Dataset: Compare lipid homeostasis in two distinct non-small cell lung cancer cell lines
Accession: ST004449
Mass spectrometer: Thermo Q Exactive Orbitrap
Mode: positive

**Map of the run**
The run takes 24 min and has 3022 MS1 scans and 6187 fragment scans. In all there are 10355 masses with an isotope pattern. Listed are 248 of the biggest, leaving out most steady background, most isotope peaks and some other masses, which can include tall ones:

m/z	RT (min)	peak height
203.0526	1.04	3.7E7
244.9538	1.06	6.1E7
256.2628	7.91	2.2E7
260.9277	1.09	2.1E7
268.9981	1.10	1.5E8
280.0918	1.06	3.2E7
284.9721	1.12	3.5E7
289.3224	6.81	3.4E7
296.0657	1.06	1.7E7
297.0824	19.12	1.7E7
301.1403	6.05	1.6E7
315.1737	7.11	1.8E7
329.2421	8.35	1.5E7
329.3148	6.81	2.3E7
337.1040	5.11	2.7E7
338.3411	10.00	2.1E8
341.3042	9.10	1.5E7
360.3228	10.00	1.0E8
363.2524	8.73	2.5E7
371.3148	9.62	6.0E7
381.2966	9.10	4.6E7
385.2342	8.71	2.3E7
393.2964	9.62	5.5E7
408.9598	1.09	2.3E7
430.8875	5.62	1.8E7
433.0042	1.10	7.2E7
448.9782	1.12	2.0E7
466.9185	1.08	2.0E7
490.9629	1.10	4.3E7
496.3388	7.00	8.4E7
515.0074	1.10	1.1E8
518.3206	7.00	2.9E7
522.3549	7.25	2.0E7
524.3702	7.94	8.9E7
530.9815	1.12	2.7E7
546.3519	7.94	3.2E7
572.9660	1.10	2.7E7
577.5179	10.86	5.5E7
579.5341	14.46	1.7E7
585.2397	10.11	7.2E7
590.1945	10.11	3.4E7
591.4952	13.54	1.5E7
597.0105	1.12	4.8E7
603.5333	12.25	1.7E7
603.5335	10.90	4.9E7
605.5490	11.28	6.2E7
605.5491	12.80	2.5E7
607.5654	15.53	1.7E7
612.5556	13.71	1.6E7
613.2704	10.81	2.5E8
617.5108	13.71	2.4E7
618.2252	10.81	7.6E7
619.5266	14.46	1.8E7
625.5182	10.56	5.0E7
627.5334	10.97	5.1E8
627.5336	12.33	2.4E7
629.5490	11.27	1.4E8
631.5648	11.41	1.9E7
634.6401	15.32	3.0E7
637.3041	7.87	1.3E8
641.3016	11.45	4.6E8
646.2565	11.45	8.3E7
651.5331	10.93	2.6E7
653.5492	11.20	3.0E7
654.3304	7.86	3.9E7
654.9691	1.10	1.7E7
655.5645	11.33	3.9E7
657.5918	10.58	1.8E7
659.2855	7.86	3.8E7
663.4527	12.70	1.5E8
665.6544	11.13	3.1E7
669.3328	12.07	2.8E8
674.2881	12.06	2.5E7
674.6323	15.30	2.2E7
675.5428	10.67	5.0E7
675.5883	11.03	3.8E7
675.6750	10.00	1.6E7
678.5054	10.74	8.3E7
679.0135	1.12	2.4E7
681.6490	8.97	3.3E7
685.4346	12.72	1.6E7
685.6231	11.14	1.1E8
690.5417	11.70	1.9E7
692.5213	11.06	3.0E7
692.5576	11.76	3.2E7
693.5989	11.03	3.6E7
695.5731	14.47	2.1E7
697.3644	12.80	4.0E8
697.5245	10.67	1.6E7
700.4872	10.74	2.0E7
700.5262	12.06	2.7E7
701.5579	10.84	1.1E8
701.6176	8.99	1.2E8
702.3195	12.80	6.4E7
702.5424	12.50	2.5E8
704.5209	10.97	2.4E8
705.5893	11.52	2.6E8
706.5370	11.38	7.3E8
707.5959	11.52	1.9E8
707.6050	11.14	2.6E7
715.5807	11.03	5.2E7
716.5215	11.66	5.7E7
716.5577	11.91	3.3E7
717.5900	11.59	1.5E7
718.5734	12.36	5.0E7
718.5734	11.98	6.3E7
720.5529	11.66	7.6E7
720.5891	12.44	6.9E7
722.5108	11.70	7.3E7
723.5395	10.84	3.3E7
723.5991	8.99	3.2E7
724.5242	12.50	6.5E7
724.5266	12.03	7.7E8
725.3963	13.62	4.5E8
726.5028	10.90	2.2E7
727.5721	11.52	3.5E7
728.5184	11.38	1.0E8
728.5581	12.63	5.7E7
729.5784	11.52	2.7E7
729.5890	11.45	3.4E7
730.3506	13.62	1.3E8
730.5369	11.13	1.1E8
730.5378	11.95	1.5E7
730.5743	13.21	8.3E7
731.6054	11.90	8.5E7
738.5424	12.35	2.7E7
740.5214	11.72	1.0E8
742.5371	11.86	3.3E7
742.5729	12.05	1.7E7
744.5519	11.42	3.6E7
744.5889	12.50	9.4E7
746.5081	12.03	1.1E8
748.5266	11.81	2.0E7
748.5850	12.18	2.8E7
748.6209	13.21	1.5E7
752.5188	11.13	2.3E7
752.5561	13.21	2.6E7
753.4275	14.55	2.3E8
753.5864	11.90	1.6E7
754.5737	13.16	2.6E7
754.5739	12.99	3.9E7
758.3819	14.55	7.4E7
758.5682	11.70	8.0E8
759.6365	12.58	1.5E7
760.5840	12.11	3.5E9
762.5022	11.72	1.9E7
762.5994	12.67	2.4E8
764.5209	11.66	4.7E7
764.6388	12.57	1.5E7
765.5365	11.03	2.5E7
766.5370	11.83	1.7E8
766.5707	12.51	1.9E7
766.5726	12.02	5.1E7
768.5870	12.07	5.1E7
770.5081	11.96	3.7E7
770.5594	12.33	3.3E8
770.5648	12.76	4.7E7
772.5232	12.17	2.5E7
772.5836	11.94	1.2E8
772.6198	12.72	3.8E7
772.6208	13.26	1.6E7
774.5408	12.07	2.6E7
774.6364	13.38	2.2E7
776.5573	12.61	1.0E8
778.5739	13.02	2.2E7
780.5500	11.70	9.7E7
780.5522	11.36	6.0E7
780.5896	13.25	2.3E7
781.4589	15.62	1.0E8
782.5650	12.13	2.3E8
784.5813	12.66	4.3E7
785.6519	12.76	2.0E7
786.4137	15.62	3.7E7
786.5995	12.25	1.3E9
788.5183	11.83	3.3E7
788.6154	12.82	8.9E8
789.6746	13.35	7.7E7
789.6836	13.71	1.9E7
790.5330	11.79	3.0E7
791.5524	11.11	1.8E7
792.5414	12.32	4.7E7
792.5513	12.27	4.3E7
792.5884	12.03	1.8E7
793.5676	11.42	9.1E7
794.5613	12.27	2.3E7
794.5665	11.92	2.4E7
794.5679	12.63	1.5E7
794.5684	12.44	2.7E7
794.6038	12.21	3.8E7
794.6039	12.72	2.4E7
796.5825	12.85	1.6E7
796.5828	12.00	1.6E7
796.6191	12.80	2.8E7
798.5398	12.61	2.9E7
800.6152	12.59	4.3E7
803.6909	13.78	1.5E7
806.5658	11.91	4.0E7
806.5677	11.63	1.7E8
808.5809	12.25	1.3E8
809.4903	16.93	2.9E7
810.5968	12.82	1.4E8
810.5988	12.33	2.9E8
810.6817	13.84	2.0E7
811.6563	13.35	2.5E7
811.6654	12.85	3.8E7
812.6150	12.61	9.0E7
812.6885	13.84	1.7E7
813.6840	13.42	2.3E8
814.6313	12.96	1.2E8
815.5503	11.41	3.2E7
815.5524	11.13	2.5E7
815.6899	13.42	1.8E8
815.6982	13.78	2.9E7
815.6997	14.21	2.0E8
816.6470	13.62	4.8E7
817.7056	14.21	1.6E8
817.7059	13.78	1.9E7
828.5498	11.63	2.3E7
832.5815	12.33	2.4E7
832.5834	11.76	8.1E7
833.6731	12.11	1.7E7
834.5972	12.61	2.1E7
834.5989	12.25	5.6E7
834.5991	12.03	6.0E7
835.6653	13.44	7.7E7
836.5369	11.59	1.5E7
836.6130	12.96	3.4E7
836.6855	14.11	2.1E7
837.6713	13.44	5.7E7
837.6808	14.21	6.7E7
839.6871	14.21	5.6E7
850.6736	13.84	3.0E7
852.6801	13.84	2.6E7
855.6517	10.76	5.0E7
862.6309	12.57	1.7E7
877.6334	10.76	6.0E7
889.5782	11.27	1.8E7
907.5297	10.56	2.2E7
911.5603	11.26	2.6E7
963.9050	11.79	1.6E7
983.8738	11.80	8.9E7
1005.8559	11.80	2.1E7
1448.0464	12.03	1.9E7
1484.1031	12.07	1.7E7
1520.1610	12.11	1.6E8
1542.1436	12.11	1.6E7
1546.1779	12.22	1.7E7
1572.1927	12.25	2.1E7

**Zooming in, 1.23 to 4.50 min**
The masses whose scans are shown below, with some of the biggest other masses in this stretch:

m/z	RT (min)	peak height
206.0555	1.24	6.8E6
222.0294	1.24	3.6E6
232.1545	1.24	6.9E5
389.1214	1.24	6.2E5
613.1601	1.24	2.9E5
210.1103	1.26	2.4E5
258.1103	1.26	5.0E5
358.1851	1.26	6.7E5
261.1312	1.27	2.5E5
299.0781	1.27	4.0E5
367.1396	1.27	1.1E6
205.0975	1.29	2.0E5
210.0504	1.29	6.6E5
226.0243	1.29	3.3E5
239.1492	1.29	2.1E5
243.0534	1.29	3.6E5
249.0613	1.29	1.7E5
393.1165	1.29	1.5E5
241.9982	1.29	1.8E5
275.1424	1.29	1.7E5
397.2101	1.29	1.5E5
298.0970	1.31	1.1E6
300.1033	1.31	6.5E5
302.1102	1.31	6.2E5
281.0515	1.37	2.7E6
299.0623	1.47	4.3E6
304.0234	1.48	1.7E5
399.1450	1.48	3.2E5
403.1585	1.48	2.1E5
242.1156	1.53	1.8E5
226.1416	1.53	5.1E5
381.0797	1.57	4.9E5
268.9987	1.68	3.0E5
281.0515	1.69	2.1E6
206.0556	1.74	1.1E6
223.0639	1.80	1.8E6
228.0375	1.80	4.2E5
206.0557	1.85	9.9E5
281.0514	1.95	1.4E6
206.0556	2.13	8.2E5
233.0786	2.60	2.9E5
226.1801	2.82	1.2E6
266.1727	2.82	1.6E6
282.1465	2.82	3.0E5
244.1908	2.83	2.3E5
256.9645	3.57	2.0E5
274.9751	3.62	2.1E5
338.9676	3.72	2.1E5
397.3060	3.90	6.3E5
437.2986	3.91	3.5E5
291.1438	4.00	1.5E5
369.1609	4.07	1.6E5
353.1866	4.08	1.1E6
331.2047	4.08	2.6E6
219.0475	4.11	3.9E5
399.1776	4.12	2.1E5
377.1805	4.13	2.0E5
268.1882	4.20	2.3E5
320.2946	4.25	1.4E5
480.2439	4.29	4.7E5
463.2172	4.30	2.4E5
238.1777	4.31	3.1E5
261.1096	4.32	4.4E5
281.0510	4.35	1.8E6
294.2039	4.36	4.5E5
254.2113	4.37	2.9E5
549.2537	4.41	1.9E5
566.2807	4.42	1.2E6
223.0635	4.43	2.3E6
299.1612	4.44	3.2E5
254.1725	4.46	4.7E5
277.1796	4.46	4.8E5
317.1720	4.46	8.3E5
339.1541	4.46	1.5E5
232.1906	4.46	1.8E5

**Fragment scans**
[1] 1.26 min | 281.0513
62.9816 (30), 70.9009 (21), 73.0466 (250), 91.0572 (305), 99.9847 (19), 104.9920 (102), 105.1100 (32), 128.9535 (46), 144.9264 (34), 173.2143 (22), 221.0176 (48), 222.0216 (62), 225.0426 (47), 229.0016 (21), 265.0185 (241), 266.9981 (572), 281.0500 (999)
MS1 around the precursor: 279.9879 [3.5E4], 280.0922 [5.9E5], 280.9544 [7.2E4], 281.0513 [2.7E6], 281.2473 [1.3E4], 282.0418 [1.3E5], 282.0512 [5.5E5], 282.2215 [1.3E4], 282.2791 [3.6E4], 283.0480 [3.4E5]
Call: Likely siloxane background ion. (p = 0.95)

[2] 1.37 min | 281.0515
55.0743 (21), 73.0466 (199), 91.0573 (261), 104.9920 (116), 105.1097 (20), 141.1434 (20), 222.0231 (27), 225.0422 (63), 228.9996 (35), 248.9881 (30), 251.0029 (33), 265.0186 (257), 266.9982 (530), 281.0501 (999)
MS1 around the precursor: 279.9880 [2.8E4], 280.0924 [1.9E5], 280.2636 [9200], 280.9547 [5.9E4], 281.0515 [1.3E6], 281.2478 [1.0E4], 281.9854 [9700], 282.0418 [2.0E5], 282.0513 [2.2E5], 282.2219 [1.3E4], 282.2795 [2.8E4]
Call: Likely siloxane background ion. (p = 0.95)

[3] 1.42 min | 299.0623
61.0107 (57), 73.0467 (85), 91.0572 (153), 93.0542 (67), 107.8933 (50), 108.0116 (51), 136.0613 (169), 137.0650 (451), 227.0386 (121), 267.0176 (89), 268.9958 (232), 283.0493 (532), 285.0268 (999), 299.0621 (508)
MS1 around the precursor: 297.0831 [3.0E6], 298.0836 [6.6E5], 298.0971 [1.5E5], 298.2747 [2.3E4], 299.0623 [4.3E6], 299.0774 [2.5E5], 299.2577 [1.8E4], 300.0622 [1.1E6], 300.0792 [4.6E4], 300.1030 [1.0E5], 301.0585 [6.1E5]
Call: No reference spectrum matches. No confident formula. Fragments with one fitting formula: 136.0613 C5H6N5+, 93.0542 C3H9O3+.

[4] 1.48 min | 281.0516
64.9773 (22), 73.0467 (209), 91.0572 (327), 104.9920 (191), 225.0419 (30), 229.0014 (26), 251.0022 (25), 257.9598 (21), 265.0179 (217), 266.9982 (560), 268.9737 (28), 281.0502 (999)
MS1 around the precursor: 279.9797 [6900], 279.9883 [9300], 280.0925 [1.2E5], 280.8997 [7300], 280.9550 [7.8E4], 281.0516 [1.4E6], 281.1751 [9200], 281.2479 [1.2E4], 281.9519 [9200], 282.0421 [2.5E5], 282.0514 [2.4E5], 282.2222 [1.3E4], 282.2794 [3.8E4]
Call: Likely siloxane background ion. (p = 0.95)

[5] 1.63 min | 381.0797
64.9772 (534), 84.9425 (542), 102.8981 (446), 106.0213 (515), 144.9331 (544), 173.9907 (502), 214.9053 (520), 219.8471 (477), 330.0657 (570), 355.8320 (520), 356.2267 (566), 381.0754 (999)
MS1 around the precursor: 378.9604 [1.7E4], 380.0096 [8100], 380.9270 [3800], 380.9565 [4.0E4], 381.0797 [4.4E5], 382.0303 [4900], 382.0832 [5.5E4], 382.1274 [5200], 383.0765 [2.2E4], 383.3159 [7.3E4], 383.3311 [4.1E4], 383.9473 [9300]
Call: Likely inorganic or metal-containing ion. (p = 0.65)

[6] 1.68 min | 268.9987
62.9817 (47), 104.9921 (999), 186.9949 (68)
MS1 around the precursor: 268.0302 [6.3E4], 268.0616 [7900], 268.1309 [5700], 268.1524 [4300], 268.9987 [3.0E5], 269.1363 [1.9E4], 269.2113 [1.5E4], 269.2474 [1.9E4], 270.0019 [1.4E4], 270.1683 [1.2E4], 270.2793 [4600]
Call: Probably not a sample metabolite as such: salt cluster ion, C6H9O6Na4+. (p = 0.97)

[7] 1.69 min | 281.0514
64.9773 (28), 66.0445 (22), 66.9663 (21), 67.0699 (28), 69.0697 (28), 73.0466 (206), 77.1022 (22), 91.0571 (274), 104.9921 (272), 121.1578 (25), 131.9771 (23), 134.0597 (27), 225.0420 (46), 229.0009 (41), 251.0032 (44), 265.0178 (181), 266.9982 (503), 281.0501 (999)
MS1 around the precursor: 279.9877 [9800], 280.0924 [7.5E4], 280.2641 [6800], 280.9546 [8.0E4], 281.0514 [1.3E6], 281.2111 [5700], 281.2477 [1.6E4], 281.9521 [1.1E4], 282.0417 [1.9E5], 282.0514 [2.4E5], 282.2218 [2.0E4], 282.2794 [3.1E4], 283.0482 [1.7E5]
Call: Likely siloxane background ion. (p = 0.95)

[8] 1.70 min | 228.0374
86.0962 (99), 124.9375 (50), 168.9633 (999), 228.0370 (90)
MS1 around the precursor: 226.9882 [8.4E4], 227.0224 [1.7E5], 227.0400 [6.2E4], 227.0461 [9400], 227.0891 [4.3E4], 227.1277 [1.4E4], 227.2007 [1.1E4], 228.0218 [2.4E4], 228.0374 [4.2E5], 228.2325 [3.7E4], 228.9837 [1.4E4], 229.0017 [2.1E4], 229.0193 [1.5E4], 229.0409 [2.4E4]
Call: Likely inorganic or metal-containing ion. (p = 0.80)

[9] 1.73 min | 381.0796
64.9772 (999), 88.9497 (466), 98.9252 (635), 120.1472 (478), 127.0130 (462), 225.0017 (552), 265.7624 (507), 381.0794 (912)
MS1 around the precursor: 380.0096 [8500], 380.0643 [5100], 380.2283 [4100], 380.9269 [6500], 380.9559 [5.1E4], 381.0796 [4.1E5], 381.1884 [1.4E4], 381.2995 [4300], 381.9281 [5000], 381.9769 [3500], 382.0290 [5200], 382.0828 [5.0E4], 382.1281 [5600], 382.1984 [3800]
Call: Likely inorganic or metal-containing ion. (p = 0.65)

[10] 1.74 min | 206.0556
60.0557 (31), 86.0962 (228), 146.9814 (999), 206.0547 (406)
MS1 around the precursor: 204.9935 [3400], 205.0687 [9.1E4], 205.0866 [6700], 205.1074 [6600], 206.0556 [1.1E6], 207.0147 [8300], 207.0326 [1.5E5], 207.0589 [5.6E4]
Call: [M+Na]+ of C5H14NO4P, probably Phosphocholine, C[N+](C)(C)CCOP(=O)([O-])O. (p = 0.89). Class: Organic phosphoric acids and derivatives.
Ranked candidates for C5H14NO4P [M+Na]+: Phosphocholine, C[N+](C)(C)CCOP(=O)([O-])O (89%); other (11%)
Fragment ions: 206.0547 C5H14NNaO4P+ (precursor); 146.9814 C2H5NaO4P+; 86.0962 C5H12N+

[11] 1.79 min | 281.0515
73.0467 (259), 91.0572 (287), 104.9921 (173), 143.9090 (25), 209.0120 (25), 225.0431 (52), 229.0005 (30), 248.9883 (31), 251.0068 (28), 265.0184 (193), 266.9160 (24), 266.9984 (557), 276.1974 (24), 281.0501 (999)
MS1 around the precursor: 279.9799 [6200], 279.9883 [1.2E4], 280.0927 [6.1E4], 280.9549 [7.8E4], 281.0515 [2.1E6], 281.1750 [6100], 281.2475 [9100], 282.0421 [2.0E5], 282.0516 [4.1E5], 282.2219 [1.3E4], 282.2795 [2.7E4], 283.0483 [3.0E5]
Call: Likely siloxane background ion. (p = 0.95)

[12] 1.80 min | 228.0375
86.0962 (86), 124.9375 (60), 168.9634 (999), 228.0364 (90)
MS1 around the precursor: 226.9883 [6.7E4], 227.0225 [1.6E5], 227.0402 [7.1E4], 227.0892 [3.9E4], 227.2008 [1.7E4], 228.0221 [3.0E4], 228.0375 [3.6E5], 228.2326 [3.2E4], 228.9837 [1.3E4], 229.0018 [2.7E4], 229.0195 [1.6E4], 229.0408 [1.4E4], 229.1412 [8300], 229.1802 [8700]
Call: Likely inorganic or metal-containing ion. (p = 0.80)

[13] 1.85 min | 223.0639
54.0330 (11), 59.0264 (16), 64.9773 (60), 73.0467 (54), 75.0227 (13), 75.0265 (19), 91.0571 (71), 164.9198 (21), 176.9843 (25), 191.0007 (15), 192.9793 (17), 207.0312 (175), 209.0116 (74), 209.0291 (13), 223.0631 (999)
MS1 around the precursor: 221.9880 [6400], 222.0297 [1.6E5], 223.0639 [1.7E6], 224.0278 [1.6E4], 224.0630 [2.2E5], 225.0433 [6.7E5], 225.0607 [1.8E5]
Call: Likely siloxane background ion. (p = 0.95)

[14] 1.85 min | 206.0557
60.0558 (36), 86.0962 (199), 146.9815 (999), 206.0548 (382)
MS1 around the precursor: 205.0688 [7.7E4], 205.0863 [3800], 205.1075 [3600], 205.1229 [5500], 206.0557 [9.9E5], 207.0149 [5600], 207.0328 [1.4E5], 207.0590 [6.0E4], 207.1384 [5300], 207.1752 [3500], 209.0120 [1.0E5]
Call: [M+Na]+ of C5H14NO4P, probably Phosphocholine, C[N+](C)(C)CCOP(=O)([O-])O. (p = 0.89). Class: Organic phosphoric acids and derivatives.
Ranked candidates for C5H14NO4P [M+Na]+: Phosphocholine, C[N+](C)(C)CCOP(=O)([O-])O (89%); other (11%)
Fragment ions: 206.0548 C5H14NNaO4P+ (precursor); 146.9815 C2H5NaO4P+; 86.0962 C5H12N+

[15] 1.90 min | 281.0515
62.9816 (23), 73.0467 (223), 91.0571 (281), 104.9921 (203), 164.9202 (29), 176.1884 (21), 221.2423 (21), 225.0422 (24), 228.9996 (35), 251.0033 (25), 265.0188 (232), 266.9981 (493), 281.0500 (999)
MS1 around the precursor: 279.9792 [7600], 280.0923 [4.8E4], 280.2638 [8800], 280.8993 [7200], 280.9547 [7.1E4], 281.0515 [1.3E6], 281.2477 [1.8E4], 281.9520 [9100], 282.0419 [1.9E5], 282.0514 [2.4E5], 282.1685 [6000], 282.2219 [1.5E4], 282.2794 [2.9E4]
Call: Likely siloxane background ion. (p = 0.95)

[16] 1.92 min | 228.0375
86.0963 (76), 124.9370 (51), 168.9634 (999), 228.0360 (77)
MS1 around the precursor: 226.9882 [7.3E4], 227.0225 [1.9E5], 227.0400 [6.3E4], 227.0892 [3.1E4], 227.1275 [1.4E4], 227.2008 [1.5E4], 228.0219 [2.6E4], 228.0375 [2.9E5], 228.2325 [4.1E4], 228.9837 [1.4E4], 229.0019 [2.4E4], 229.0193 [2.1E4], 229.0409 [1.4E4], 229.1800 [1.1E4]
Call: Likely inorganic or metal-containing ion. (p = 0.80)

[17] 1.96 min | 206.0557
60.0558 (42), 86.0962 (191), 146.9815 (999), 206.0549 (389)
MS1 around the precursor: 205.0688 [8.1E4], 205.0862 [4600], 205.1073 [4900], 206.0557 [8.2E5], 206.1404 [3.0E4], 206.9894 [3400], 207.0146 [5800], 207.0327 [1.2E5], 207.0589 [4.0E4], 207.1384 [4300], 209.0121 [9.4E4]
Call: [M+Na]+ of C5H14NO4P, probably Phosphocholine, C[N+](C)(C)CCOP(=O)([O-])O. (p = 0.89). Class: Organic phosphoric acids and derivatives.
Ranked candidates for C5H14NO4P [M+Na]+: Phosphocholine, C[N+](C)(C)CCOP(=O)([O-])O (89%); other (11%)
Fragment ions: 206.0549 C5H14NNaO4P+ (precursor); 146.9815 C2H5NaO4P+; 86.0962 C5H12N+

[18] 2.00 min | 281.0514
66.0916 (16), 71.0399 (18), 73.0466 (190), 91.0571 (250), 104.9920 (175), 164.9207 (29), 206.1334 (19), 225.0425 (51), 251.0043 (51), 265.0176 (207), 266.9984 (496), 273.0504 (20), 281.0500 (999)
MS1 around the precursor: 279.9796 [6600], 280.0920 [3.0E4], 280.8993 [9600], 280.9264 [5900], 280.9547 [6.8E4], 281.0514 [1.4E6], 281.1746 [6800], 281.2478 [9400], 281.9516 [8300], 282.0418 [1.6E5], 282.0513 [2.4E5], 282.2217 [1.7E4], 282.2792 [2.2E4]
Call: Likely siloxane background ion. (p = 0.95)

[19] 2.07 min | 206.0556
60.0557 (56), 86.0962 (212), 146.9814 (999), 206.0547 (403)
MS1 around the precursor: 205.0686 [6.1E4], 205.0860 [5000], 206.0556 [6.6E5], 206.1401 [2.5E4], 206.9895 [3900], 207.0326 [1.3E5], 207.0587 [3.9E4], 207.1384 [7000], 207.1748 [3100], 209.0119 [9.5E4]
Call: [M+Na]+ of C5H14NO4P, probably Phosphocholine, C[N+](C)(C)CCOP(=O)([O-])O. (p = 0.89). Class: Organic phosphoric acids and derivatives.
Ranked candidates for C5H14NO4P [M+Na]+: Phosphocholine, C[N+](C)(C)CCOP(=O)([O-])O (89%); other (11%)
Fragment ions: 206.0547 C5H14NNaO4P+ (precursor); 146.9814 C2H5NaO4P+; 86.0962 C5H12N+

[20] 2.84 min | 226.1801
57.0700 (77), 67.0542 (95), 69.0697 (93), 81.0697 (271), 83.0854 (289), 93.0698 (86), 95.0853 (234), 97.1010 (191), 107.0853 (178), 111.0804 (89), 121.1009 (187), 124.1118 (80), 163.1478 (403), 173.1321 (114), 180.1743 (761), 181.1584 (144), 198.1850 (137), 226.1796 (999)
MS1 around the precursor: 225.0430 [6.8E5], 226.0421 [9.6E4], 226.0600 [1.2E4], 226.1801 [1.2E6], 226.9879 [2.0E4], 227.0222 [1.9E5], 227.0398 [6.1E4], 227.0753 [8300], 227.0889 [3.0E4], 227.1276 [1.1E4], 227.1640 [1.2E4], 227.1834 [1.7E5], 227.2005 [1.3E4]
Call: The ion is C13H24NO2+. (p = 1.00).
Ranked candidates: 13-amino-13-oxotridecanoic acid, NC(=O)CCCCCCCCCCCC(=O)O as [M+H-H2O]+ (in silico) (9%); azacyclotetradecane-2,14-dione, O=C1CCCCCCCCCCCC(=O)N1 as [M+H]+ (3%); 12-(methylamino)-12-oxododecanoic acid, CNC(=O)CCCCCCCCCCC(=O)O as [M+H-H2O]+ (3%); other (85%)
Fragment ions: 226.1796 C13H24NO2+ (precursor); 198.1850 C12H24NO+; 181.1584 C12H21O+; 180.1743 C12H22N+; 173.1321 C13H17+; 163.1478 C12H19+; 124.1118 C8H14N+; 121.1009 C9H13+; 111.0804 C7H11O+; 107.0853 C8H11+; 97.1010 C7H13+; 95.0853 C7H11+; 93.0698 C7H9+; 83.0854 C6H11+; 81.0697 C6H9+; 69.0697 C5H9+; 67.0542 C5H7+; 57.0700 C4H9+

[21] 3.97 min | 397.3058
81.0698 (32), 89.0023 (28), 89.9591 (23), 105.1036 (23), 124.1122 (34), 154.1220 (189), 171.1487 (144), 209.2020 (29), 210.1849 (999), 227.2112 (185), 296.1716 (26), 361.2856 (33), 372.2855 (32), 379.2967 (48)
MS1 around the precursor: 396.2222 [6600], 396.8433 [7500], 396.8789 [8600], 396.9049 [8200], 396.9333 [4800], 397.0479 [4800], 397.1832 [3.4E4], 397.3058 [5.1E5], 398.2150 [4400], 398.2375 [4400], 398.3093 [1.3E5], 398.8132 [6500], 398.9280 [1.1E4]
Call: The ion is C22H41N2O4+. (p = 0.97).
Fragment ions: 227.2112 C13H27N2O+; 210.1849 C13H24NO+; 171.1487 C9H19N2O+; 154.1220 C9H16NO+

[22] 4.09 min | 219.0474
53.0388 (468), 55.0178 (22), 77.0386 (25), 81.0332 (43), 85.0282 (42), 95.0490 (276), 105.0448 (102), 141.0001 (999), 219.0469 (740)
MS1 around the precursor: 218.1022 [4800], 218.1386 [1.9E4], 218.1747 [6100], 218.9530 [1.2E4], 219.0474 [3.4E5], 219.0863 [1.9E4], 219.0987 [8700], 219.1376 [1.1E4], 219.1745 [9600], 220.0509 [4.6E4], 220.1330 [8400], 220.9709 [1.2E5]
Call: [M+H]+, C12H10O2S, O=S(=O)(c1ccccc1)c1ccccc1, Diphenylsulfone [level 2].
Fragment ions: 219.0469 C12H11O2S+ (precursor); 141.0001 C6H5O2S+ (piece *S(=O)(=O)c1ccccc1); 95.0490 C6H7O+; 81.0332 C5H5O+; 77.0386 C6H5+ phenyl; 55.0178 C3H3O+; 53.0388 C4H5+

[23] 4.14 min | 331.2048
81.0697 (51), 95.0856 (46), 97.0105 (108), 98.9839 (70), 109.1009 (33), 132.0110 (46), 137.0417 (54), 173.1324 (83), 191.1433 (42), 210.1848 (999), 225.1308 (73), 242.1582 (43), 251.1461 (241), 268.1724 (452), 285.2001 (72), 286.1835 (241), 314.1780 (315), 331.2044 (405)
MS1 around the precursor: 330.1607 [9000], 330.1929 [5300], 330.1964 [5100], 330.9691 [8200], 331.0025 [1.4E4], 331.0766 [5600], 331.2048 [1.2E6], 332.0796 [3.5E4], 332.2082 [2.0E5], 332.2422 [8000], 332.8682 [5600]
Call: The ion is C16H31N2O3S+. (p = 0.96).
Fragment ions: 331.2044 C16H31N2O3S+ (precursor); 314.1780 C16H28NO3S+; 286.1835 C15H28NO2S+; 268.1724 C15H26NOS+; 251.1461 C15H23OS+; 225.1308 C13H21OS+; 210.1848 C13H24NO+; 191.1433 C13H19O+; 173.1324 C13H17+; 137.0417 C8H9S+; 132.0110 C4H6NO2S+; 97.0105 C5H5S+; 95.0856 C7H11+; 81.0697 C6H9+

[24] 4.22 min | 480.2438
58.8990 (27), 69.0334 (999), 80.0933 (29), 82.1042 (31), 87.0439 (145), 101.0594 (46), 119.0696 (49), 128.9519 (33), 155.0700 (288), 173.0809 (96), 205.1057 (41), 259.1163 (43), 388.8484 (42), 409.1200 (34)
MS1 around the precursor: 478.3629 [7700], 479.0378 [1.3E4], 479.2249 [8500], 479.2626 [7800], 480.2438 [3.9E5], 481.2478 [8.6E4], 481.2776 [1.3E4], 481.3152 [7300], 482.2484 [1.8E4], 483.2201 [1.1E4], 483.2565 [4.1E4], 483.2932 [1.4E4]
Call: Likely formula C21H34O11 ([M+NH4]+, ion C21H38NO11+). (p = 0.98). Class: Carboxylic acids and derivatives.
Ranked candidates for C21H34O11 [M+NH4]+: COC(=O)CC(C)OC(=O)CC(C)OC(=O)CC(C)OC(=O)CC(C)OC(=O)CC(C)O (in silico) (20%); other (80%)
Fragment ions: 259.1163 C12H19O6+; 205.1057 C9H17O5+; 173.0809 C8H13O4+; 155.0700 C8H11O3+; 119.0696 C5H11O3+; 101.0594 C5H9O2+; 87.0439 C4H7O2+; 69.0334 C4H5O+

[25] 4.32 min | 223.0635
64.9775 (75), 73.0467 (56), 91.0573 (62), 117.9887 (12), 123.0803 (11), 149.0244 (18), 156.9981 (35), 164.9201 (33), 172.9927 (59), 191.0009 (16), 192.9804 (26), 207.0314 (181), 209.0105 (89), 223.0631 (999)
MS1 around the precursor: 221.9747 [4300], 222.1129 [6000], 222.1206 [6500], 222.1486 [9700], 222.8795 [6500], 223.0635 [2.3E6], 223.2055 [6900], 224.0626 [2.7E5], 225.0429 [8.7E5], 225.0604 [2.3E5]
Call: Likely siloxane background ion. (p = 0.95)

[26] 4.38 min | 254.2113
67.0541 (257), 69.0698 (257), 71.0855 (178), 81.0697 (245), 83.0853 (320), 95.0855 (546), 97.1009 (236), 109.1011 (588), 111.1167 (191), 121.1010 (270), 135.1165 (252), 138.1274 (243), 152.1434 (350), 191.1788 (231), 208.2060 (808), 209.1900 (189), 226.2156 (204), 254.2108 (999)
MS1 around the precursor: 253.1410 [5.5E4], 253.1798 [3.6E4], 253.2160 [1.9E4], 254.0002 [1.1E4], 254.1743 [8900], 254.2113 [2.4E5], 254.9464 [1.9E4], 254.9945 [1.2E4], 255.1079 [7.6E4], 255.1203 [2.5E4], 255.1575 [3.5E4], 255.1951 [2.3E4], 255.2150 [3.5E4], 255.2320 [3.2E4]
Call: The ion is C15H28NO2+. (p = 0.97).
Fragment ions: 254.2108 C15H28NO2+ (precursor); 226.2156 C14H28NO+; 209.1900 C14H25O+; 208.2060 C14H26N+; 191.1788 C14H23+; 152.1434 C10H18N+; 138.1274 C9H16N+; 135.1165 C10H15+; 121.1010 C9H13+; 111.1167 C8H15+; 109.1011 C8H13+; 97.1009 C7H13+; 95.0855 C7H11+; 83.0853 C6H11+; 81.0697 C6H9+; 71.0855 C5H11+; 69.0698 C5H9+; 67.0541 C5H7+

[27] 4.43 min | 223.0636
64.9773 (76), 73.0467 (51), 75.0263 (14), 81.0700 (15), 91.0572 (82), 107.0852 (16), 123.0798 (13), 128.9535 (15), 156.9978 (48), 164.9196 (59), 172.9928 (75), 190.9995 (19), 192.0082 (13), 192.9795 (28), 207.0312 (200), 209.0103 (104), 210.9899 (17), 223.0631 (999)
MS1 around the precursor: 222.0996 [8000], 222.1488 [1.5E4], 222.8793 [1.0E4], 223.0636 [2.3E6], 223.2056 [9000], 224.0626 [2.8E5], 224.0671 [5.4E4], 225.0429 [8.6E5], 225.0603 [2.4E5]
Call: Likely siloxane background ion. (p = 0.95)

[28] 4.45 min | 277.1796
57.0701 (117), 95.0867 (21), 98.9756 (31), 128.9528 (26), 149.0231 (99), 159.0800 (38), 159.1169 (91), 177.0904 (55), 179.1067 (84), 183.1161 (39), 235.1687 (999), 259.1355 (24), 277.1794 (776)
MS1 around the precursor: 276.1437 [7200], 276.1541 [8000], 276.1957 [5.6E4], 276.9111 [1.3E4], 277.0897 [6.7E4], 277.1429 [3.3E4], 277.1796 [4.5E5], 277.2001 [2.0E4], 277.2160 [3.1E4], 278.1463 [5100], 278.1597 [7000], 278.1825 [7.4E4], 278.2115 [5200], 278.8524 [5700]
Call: The ion is C17H25O3+. (p = 0.99).
Fragment ions: 277.1794 C17H25O3+ (precursor); 235.1687 C15H23O2+; 179.1067 C11H15O2+; 177.0904 C11H13O2+; 159.1169 C12H15+; 149.0231 C8H5O3+; 57.0701 C4H9+

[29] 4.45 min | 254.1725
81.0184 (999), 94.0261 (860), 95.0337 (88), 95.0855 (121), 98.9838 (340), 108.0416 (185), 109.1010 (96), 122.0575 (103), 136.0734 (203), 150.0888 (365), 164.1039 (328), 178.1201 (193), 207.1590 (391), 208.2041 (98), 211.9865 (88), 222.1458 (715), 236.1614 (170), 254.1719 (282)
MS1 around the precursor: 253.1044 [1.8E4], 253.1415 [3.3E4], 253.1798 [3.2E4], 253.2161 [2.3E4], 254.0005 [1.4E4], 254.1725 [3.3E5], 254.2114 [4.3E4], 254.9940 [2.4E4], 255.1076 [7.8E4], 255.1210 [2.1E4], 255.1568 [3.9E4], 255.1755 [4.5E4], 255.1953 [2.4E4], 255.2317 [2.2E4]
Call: Ion formula probably C12H25NNaO3+. (p = 0.51).
Fragment ions: 254.1719 C12H25NNaO3+ (precursor); 236.1614 C12H23NNaO2+; 222.1458 C11H21NNaO2+; 178.1201 C9H17NNaO+; 164.1039 C8H15NNaO+; 150.0888 C7H13NNaO+; 136.0734 C6H11NNaO+; 122.0575 C5H9NNaO+; 109.1010 C8H13+; 108.0416 C4H7NNaO+; 95.0855 C7H11+; 94.0261 C3H5NNaO+

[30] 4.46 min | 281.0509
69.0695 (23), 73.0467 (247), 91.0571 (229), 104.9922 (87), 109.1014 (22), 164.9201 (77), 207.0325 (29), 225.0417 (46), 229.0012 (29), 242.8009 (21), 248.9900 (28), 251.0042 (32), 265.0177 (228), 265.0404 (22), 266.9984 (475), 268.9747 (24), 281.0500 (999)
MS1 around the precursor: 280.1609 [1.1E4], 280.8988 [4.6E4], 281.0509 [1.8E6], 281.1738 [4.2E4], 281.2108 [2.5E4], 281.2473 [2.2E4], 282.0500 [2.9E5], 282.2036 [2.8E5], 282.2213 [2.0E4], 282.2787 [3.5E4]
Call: Likely siloxane background ion. (p = 0.95)

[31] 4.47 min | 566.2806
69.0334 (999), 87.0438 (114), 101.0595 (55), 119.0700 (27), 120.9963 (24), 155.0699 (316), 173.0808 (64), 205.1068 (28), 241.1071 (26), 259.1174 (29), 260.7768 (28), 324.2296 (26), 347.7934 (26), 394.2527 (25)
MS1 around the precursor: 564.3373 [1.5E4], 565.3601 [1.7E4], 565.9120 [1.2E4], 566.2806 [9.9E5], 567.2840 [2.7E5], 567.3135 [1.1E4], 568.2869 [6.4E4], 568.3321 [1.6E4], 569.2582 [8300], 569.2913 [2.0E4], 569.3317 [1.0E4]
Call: Likely formula C25H40O13 ([M+NH4]+, ion C25H44NO13+). (p = 0.99). Class: Carboxylic acids and derivatives.
Ranked candidates for C25H40O13 [M+NH4]+: COC(=O)CC(C)OC(=O)CC(C)OC(=O)CC(C)OC(=O)CC(C)OC(=O)CC(C)OC(=O)CC(C)O (in silico) (20%); other (80%)
Fragment ions: 173.0808 C8H13O4+; 155.0699 C8H11O3+; 101.0595 C5H9O2+; 87.0438 C4H7O2+; 69.0334 C4H5O+

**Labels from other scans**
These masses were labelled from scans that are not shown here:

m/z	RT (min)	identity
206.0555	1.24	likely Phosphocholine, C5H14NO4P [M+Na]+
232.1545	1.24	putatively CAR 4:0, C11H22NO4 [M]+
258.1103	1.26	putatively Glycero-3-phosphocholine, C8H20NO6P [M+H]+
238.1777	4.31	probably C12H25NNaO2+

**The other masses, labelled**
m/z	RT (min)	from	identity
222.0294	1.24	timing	probably [M+K]+ of the molecule that gives 206.0555 (likely Phosphocholine)
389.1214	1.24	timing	probably [2M+Na]+ of the molecule that gives 206.0555 (likely Phosphocholine)
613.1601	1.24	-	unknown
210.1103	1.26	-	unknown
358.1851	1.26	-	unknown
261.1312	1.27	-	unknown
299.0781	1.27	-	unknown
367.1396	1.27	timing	probably [2M+H]+ of the molecule that gives 206.0555 (likely Phosphocholine)
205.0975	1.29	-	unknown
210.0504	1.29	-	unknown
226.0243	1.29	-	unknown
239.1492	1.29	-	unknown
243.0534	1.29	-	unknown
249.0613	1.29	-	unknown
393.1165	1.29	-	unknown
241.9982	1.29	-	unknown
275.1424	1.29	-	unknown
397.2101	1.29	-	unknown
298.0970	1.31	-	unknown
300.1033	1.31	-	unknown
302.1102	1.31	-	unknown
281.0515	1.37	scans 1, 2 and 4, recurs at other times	probably a siloxane background ion (perhaps background, or a peak's tail)
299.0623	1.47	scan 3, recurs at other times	unknown (perhaps background, or a peak's tail)
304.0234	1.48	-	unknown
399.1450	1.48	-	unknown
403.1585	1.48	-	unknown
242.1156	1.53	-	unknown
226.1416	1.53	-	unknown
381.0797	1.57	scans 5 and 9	probably an inorganic or metal-containing ion
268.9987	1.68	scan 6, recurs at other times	probably a salt cluster ion (perhaps background, or a peak's tail)
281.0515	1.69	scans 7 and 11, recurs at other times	probably a siloxane background ion (perhaps background, or a peak's tail)
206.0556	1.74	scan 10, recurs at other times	likely Phosphocholine, C5H14NO4P [M+Na]+ (perhaps background, or a peak's tail)
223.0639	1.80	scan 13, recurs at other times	probably a siloxane background ion (perhaps background, or a peak's tail)
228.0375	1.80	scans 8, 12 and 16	probably an inorganic or metal-containing ion
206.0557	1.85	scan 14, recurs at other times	likely Phosphocholine, C5H14NO4P [M+Na]+ (perhaps background, or a peak's tail)
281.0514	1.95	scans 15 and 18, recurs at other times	probably a siloxane background ion (perhaps background, or a peak's tail)
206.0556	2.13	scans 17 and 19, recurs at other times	likely Phosphocholine, C5H14NO4P [M+Na]+ (perhaps background, or a peak's tail)
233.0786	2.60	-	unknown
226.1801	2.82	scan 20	C13H24NO2+
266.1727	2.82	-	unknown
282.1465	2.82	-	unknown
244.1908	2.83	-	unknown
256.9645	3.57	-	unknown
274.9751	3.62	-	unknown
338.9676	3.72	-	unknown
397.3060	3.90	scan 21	C22H41N2O4+
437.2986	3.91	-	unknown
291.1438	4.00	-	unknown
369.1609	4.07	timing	probably [M+K]+ of the molecule that gives 331.2047 (C16H30N2O3S)
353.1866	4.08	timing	probably [M+Na]+ of the molecule that gives 331.2047 (C16H30N2O3S)
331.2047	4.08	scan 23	C16H31N2O3S+, which with 353.1866 and 369.1609 fits [M+H]+ of C16H30N2O3S
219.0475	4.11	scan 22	putatively Diphenylsulfone, C12H10O2S [M+H]+, usually a lab contaminant
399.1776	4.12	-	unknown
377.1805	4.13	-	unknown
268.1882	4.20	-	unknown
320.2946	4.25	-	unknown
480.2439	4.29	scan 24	probably C21H34O11 [M+NH4]+
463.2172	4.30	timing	probably [M+H]+ of the molecule that gives 480.2439 (C21H34O11)
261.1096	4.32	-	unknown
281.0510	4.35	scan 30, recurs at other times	probably a siloxane background ion (perhaps background, or a peak's tail)
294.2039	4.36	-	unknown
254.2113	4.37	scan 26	C15H28NO2+
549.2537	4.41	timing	probably [M+H]+ of the molecule that gives 566.2807 (C25H40O13)
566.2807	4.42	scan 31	probably C25H40O13 [M+NH4]+
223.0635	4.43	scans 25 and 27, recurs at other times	probably a siloxane background ion (perhaps background, or a peak's tail)
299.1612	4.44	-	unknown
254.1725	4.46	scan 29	tentatively C12H25NNaO3+
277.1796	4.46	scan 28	C17H25O3+
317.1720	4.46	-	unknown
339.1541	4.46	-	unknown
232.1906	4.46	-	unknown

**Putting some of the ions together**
- At 1.24 min, 4 masses probably come from one molecule, likely Phosphocholine (C5H14NO4P): 206.0555 [M+Na]+, 222.0294 [M+K]+, 367.1396 [2M+H]+ and 389.1214 [2M+Na]+.
- At 4.08 min, 3 masses probably come from one molecule, C16H30N2O3S: 331.2047 [M+H]+, 353.1866 [M+Na]+ and 369.1609 [M+K]+.
- At 4.29 min, 2 masses probably come from one molecule, C21H34O11: 480.2439 [M+NH4]+ and 463.2172 [M+H]+.
- At 4.42 min, 2 masses probably come from one molecule, C25H40O13: 566.2807 [M+NH4]+ and 549.2537 [M+H]+.